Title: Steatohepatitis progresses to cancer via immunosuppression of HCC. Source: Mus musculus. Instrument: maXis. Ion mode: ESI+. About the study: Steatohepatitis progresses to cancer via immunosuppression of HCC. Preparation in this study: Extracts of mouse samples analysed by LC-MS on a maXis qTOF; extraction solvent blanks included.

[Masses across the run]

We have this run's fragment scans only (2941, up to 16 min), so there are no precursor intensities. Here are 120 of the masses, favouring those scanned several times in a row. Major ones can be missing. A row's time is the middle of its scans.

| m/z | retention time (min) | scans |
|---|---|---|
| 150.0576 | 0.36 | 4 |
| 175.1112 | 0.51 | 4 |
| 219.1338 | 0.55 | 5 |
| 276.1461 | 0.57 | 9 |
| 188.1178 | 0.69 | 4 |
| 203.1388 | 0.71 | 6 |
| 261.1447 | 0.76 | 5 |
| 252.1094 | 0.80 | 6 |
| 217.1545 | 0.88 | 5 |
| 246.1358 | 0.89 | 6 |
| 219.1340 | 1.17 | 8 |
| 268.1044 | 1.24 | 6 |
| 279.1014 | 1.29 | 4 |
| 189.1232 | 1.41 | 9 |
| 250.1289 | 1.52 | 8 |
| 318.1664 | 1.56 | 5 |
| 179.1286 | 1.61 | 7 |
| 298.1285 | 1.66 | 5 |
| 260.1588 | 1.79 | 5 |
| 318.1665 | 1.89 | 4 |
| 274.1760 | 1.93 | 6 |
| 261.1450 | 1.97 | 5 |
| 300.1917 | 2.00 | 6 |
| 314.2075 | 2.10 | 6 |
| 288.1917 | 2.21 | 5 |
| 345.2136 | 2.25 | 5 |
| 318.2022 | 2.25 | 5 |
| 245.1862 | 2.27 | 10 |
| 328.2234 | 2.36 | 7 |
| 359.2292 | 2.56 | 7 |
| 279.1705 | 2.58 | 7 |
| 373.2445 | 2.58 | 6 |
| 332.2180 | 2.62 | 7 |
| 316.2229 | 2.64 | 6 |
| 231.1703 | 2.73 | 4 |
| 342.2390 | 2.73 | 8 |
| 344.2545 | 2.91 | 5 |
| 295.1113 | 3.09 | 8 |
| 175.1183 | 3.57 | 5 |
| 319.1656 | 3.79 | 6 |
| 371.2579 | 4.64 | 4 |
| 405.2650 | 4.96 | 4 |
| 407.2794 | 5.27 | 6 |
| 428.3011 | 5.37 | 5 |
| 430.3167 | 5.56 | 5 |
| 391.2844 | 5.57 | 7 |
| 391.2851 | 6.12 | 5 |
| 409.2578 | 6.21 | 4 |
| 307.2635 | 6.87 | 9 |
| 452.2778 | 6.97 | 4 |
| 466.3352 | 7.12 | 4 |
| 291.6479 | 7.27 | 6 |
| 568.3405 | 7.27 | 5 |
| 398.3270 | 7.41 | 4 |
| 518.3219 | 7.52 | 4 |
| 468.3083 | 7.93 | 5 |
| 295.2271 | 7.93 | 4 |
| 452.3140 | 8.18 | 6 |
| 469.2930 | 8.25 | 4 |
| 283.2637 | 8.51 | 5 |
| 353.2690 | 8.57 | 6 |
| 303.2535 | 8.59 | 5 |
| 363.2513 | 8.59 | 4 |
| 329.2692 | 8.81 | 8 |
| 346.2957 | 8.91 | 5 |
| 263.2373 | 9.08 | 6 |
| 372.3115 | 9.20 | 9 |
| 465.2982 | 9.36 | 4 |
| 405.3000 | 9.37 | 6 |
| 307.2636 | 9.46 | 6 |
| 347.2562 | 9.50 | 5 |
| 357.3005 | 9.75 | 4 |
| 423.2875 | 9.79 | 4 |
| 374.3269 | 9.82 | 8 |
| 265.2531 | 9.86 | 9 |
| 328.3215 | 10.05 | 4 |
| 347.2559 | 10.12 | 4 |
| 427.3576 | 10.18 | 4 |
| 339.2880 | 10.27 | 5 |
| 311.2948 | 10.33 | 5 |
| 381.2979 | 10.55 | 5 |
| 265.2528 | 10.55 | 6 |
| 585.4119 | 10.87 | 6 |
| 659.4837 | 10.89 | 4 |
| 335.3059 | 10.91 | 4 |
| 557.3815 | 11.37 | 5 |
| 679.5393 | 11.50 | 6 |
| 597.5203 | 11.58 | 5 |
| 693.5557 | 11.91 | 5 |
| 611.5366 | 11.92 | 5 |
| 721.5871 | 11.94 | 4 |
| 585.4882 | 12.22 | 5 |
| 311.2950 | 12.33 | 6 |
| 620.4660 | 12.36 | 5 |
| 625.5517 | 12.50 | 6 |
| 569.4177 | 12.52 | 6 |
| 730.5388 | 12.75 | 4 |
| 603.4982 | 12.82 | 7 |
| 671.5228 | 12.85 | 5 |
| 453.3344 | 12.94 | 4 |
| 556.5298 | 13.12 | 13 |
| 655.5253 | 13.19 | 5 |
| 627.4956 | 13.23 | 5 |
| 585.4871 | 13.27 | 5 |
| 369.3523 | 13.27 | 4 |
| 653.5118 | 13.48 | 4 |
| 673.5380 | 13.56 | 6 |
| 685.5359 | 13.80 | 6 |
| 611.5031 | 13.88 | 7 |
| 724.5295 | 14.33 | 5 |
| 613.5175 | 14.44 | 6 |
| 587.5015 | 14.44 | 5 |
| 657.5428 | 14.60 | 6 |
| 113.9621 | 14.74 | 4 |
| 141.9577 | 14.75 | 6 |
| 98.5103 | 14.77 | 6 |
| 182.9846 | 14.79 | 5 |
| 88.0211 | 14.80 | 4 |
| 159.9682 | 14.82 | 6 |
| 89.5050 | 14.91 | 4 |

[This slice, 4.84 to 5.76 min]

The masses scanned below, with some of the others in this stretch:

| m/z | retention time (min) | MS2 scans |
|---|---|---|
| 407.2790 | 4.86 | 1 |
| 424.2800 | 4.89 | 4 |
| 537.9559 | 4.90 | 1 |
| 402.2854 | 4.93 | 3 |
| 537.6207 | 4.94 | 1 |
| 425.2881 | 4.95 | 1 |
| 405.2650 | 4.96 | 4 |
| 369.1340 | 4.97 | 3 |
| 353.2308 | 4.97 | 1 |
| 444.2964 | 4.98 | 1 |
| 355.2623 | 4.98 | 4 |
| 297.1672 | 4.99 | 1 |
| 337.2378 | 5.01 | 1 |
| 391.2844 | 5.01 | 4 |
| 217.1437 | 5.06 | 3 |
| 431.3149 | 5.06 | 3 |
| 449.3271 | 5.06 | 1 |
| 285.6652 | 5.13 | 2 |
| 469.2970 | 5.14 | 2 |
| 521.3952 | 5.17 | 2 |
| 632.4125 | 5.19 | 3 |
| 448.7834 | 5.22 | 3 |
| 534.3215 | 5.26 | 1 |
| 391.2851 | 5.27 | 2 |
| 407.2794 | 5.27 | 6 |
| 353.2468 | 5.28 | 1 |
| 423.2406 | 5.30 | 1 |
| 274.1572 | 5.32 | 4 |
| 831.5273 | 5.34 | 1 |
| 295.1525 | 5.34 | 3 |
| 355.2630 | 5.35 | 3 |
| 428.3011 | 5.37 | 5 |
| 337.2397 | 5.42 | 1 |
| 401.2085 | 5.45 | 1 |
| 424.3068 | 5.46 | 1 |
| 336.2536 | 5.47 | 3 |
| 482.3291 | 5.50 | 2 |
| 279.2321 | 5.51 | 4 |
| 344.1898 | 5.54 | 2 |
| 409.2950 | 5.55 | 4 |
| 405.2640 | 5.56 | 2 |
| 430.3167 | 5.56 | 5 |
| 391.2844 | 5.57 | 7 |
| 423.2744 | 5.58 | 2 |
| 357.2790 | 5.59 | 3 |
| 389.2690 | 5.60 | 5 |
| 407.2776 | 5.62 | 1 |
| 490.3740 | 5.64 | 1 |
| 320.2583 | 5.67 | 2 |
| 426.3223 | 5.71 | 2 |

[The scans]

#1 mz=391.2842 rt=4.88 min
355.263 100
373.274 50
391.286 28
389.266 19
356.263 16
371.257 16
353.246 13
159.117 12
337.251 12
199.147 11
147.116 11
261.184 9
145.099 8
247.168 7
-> Composition C24H39O4+; not identified further. Estimated probability 1.00. Class: Steroids and steroid derivatives.
Peak formulas, by exact mass: m/z 147.116 C11H15+; m/z 199.147 C15H19+; m/z 247.168 C16H23O2+; m/z 261.184 C17H25O2+; m/z 337.251 C24H33O+ loss of 3 H2O; m/z 355.263 C24H35O2+ loss of 2 H2O; m/z 373.274 C24H37O3+ loss of H2O; m/z 391.286 C24H39O4+ (precursor)

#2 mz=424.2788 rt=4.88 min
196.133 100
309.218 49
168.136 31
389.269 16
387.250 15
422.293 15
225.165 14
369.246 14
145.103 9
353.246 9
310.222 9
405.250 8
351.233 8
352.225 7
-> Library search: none. No formula scored well.

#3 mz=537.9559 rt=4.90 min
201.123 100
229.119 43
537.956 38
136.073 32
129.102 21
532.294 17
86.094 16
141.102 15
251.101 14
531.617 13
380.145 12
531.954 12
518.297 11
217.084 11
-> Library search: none. No formula scored well. By mass alone: 141.102 C7H13N2O+, 129.102 C6H13N2O+.

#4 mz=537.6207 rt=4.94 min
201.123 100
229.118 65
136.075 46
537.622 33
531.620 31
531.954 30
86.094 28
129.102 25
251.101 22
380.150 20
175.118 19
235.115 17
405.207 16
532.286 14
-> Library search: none. No formula scored well. By mass alone: 129.102 C6H13N2O+.

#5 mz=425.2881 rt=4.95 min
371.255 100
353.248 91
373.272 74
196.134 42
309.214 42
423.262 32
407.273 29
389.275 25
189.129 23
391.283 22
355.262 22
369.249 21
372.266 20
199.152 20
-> Composition C24H41O6+; not identified further. A better scan would help confirm this.

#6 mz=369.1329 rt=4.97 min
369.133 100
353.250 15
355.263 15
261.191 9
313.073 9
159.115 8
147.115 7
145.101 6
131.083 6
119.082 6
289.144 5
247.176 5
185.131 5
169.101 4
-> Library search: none. No formula scored well. By mass alone: 169.101 C13H13+, 145.101 C11H13+.

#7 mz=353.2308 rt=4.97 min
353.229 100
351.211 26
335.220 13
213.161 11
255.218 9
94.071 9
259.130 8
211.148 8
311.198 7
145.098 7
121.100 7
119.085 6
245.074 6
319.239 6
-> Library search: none. No formula scored well. Neutral losses: H2O to 335.220. By mass alone: 121.100 C9H13+, 119.085 C9H11+.

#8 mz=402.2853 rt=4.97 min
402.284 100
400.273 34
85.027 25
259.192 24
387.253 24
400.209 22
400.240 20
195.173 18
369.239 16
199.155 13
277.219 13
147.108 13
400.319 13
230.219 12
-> Ion formula probably C21H40NO6+. A better scan would help confirm this.

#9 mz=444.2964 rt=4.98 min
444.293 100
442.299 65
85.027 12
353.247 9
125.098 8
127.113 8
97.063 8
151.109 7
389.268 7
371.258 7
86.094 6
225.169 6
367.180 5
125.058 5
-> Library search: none. No formula scored well.

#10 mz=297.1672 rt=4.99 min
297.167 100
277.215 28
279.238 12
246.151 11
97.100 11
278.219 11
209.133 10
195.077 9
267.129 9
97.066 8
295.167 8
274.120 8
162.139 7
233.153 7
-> Composition C14H26NaO5+; not identified further. This ion alone may not settle the call.

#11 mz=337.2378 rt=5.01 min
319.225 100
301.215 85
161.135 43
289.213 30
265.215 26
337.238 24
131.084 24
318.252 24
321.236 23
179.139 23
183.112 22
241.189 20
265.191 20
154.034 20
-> Composition C20H33O4+; not identified further. Much of the strong signal is not assigned to this ion.

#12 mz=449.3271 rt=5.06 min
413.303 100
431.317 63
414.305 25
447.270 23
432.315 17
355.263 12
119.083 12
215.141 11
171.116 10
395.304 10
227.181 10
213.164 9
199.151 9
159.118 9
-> Ion C27H45O5+, likely [M+H]+ of C27H44O5; structure open.

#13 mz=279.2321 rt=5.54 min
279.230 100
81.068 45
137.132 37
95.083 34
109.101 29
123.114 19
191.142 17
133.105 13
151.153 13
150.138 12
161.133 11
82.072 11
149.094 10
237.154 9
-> Composition C18H31O2+; not identified further.

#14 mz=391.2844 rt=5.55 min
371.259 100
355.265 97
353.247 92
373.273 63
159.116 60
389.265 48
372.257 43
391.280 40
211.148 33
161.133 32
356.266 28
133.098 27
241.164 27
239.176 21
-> Composition C24H39O4+; not identified further.

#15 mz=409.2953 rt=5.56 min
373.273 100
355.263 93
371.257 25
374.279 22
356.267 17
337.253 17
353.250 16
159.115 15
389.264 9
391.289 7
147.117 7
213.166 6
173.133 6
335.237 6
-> [M+H]+ of C24H40O5; probably Muricholic acid, CC(CCC(=O)O)C1CCC2C3C(O)C(O)C4CC(O)CCC4(C)C3CCC12C or a near isomer. Estimated probability 0.79.
Peak formulas, by exact mass: m/z 147.117 C11H15+; m/z 173.133 C13H17+; m/z 337.253 C24H33O+; m/z 355.263 C24H35O2+ loss of 3 H2O; m/z 373.273 C24H37O3+ loss of 2 H2O
Chance of each structure for C24H40O5 [M+H]+: Muricholic acid, CC(CCC(=O)O)C1CCC2C3C(O)C(O)C4CC(O)CCC4(C)C3CCC12C (0.18); 3alpha,11beta,12beta-Trihydroxy-5beta-cholan-24-oic Acid, CC(CCC(=O)O)C1CCC2C3CCC4CC(O)CCC4(C)C3C(O)C(O)C12C (0.04); 3beta,5alpha,6beta-Trihydroxycholan-24-oic Acid, CC(CCC(=O)O)C1CCC2C3CC(O)C4(O)CC(O)CCC4(C)C3CCC12C (0.03); none of these (0.75)

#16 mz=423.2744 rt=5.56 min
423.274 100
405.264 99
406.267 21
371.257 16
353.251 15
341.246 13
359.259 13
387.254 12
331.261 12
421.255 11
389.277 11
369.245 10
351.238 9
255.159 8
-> Composition C24H39O6+; not identified further.

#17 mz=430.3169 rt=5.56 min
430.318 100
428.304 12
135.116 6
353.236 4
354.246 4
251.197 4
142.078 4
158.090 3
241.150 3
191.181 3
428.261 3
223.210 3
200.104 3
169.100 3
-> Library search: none. No formula scored well. By mass alone: 169.100 C13H13+, 135.116 C10H15+.

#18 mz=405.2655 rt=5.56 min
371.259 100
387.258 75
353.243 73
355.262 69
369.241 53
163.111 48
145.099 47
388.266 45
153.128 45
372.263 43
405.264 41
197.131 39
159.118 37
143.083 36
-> Ion formula probably C24H37O5+. A better scan would help confirm this.

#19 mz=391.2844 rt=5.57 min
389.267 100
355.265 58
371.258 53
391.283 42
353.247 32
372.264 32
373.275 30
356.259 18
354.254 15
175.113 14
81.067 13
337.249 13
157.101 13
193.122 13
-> Appears at about the same time as scan 15, and together they fit one molecule, C24H40O5, as [M+H]+ there and [M+H-H2O]+ here. So this ion is probably C24H39O4+.

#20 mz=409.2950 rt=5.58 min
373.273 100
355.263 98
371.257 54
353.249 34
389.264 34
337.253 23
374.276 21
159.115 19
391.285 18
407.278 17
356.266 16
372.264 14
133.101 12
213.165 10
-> [M+H]+ of C24H40O5; probably Muricholic acid, CC(CCC(=O)O)C1CCC2C3C(O)C(O)C4CC(O)CCC4(C)C3CCC12C or a near isomer.

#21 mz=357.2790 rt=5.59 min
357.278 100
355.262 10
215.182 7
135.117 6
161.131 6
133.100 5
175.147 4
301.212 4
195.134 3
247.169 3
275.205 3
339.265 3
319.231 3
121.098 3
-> Composition C24H37O2+; not identified further.

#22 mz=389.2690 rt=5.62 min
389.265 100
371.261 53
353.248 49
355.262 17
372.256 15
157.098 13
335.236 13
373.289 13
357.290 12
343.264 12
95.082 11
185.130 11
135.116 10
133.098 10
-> Ion C24H37O4+, likely [M+H]+ of C24H36O4; structure open.

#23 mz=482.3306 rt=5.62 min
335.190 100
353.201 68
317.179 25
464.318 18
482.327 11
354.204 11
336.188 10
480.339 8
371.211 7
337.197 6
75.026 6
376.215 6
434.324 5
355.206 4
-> Tentatively CSCCNC(=O)CCC(C)C1CCC2C3C(O)CC4CC(O)CCC4(C)C3CC(O)C12C or a related isomer (C27H47NO4S, [M+H]+). Estimated probability 0.52. Class: Steroids and steroid derivatives. A better scan would help confirm this.
Peak formulas, by exact mass: m/z 75.026 C3H7S+; m/z 335.190 C19H29NO2S+•; m/z 353.201 C19H31NO3S+•; m/z 434.324 C26H44NO4+ loss of CH4S; m/z 464.318 C27H46NO3S+ loss of H2O; m/z 482.327 C27H48NO4S+ (precursor)
Chance of each structure for C27H47NO4S [M+H]+: CSCCNC(=O)CCC(C)C1CCC2C3C(O)CC4CC(O)CCC4(C)C3CC(O)C12C (0.37); CSCCNC(=O)CCC(C)C1CCC2C3C(O)C(O)C4CC(O)CCC4(C)C3CCC12C (0.11); none of these (0.52)

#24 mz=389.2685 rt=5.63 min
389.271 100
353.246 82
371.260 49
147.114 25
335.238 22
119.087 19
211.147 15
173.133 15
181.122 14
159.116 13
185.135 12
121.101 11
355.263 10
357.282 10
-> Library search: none. No formula scored well. Neutral losses: 2 H2O to 353.246. By mass alone: 159.116 C12H15+, 121.101 C9H13+.

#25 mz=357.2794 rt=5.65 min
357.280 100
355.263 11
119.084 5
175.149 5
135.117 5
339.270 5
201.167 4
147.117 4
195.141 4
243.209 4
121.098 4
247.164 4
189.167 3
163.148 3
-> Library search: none. No formula scored well. By mass alone: 163.148 C12H19+, 147.117 C11H15+.

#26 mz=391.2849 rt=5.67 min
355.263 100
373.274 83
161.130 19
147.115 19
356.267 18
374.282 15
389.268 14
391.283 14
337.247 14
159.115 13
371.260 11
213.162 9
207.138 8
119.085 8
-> Appears at about the same time as scan 15, and together they fit one molecule, C24H40O5, as [M+H]+ there and [M+H-H2O]+ here. That would make the ion C24H39O4+.

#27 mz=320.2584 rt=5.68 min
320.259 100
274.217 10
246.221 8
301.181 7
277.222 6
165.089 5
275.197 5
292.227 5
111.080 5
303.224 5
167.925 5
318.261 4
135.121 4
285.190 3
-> Ion formula probably C20H34NO2+.

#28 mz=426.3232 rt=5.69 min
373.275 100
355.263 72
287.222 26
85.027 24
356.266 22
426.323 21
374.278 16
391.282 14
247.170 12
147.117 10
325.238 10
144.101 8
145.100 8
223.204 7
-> Ion formula probably C24H44NO5+.

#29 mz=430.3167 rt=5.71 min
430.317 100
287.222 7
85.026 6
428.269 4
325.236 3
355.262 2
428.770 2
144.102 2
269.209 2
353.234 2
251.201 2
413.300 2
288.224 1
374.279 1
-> Composition C23H44NO6+; not identified further. A better scan would help confirm this.

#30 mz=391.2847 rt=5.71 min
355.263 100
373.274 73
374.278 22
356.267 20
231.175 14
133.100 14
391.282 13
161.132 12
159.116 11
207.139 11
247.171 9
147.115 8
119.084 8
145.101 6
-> Comes out with scan 15, and together they fit one molecule, C24H40O5, as [M+H]+ there and [M+H-H2O]+ here. That would make the ion C24H39O4+.

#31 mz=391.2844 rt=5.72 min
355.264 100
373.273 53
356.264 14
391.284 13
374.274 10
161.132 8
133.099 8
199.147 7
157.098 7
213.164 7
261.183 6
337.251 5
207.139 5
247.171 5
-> Elutes with scan 15, and together they fit one molecule, C24H40O5, as [M+H]+ there and [M+H-H2O]+ here. The ion is then C24H39O4+.

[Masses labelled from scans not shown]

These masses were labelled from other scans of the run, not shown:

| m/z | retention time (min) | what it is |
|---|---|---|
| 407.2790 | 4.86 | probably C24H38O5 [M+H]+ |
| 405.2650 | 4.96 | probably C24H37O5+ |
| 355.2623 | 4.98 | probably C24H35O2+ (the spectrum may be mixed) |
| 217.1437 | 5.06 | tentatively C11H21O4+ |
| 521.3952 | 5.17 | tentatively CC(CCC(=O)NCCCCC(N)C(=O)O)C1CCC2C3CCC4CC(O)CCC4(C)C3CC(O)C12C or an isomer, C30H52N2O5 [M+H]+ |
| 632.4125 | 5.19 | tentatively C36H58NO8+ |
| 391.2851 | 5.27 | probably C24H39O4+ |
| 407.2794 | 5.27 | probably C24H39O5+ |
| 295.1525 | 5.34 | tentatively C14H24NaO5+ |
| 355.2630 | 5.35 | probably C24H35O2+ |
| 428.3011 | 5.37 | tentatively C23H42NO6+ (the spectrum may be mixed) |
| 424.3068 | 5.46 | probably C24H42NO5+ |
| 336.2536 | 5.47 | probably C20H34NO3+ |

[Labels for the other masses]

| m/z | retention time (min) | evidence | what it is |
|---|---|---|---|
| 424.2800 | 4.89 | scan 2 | unknown |
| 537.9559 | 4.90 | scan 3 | unknown |
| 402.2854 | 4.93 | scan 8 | tentatively C21H40NO6+ |
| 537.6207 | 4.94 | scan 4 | unknown |
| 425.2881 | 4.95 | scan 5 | probably C24H41O6+ |
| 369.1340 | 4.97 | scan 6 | unknown |
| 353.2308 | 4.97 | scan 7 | unknown |
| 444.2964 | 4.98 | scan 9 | unknown |
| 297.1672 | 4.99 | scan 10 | probably C14H26NaO5+ |
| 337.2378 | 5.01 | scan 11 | probably C20H33O4+ (the spectrum may be mixed) |
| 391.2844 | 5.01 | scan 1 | C24H39O4+ |
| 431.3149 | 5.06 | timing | probably [M+H-H2O]+ of the molecule that gives 449.3271 (C27H44O5) |
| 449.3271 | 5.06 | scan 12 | probably C27H44O5 [M+H]+ |
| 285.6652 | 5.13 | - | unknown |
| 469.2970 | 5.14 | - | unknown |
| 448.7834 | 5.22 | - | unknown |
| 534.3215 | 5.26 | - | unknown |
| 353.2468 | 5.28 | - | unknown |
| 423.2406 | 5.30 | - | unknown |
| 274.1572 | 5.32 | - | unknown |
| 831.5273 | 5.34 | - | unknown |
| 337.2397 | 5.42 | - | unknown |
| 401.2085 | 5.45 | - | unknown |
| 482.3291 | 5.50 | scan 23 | tentatively CSCCNC(=O)CCC(C)C1CCC2C3C(O)CC4CC(O)CCC4(C)C3CC(O)C12C or an isomer, C27H47NO4S [M+H]+ |
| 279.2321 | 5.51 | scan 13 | probably C18H31O2+ |
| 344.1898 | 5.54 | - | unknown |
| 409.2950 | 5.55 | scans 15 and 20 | likely Muricholic acid or an isomer, C24H40O5 [M+H]+ |
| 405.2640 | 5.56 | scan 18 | tentatively C24H37O5+ |
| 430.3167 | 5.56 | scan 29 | probably C23H44NO6+ |
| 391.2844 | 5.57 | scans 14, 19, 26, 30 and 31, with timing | probably [M+H-H2O]+ of the molecule that gives 409.2950 (likely Muricholic acid or an isomer) |
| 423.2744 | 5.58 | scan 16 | probably C24H39O6+ |
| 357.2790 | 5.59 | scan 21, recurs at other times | probably C24H37O2+ (perhaps background, or a peak's tail) |
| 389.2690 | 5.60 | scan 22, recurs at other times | probably C24H36O4 [M+H]+ (perhaps background, or a peak's tail) |
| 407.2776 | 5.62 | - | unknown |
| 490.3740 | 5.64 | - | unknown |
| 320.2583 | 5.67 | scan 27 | tentatively C20H34NO2+ |
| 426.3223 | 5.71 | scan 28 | tentatively C24H44NO5+ |

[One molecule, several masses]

- At 5.06 min, 2 masses probably come from one molecule, C27H44O5: 449.3271 [M+H]+ and 431.3149 [M+H-H2O]+.
- At 5.55 min, 2 masses probably come from one molecule, likely Muricholic acid or an isomer (C24H40O5): 409.2950 [M+H]+ and 391.2844 [M+H-H2O]+.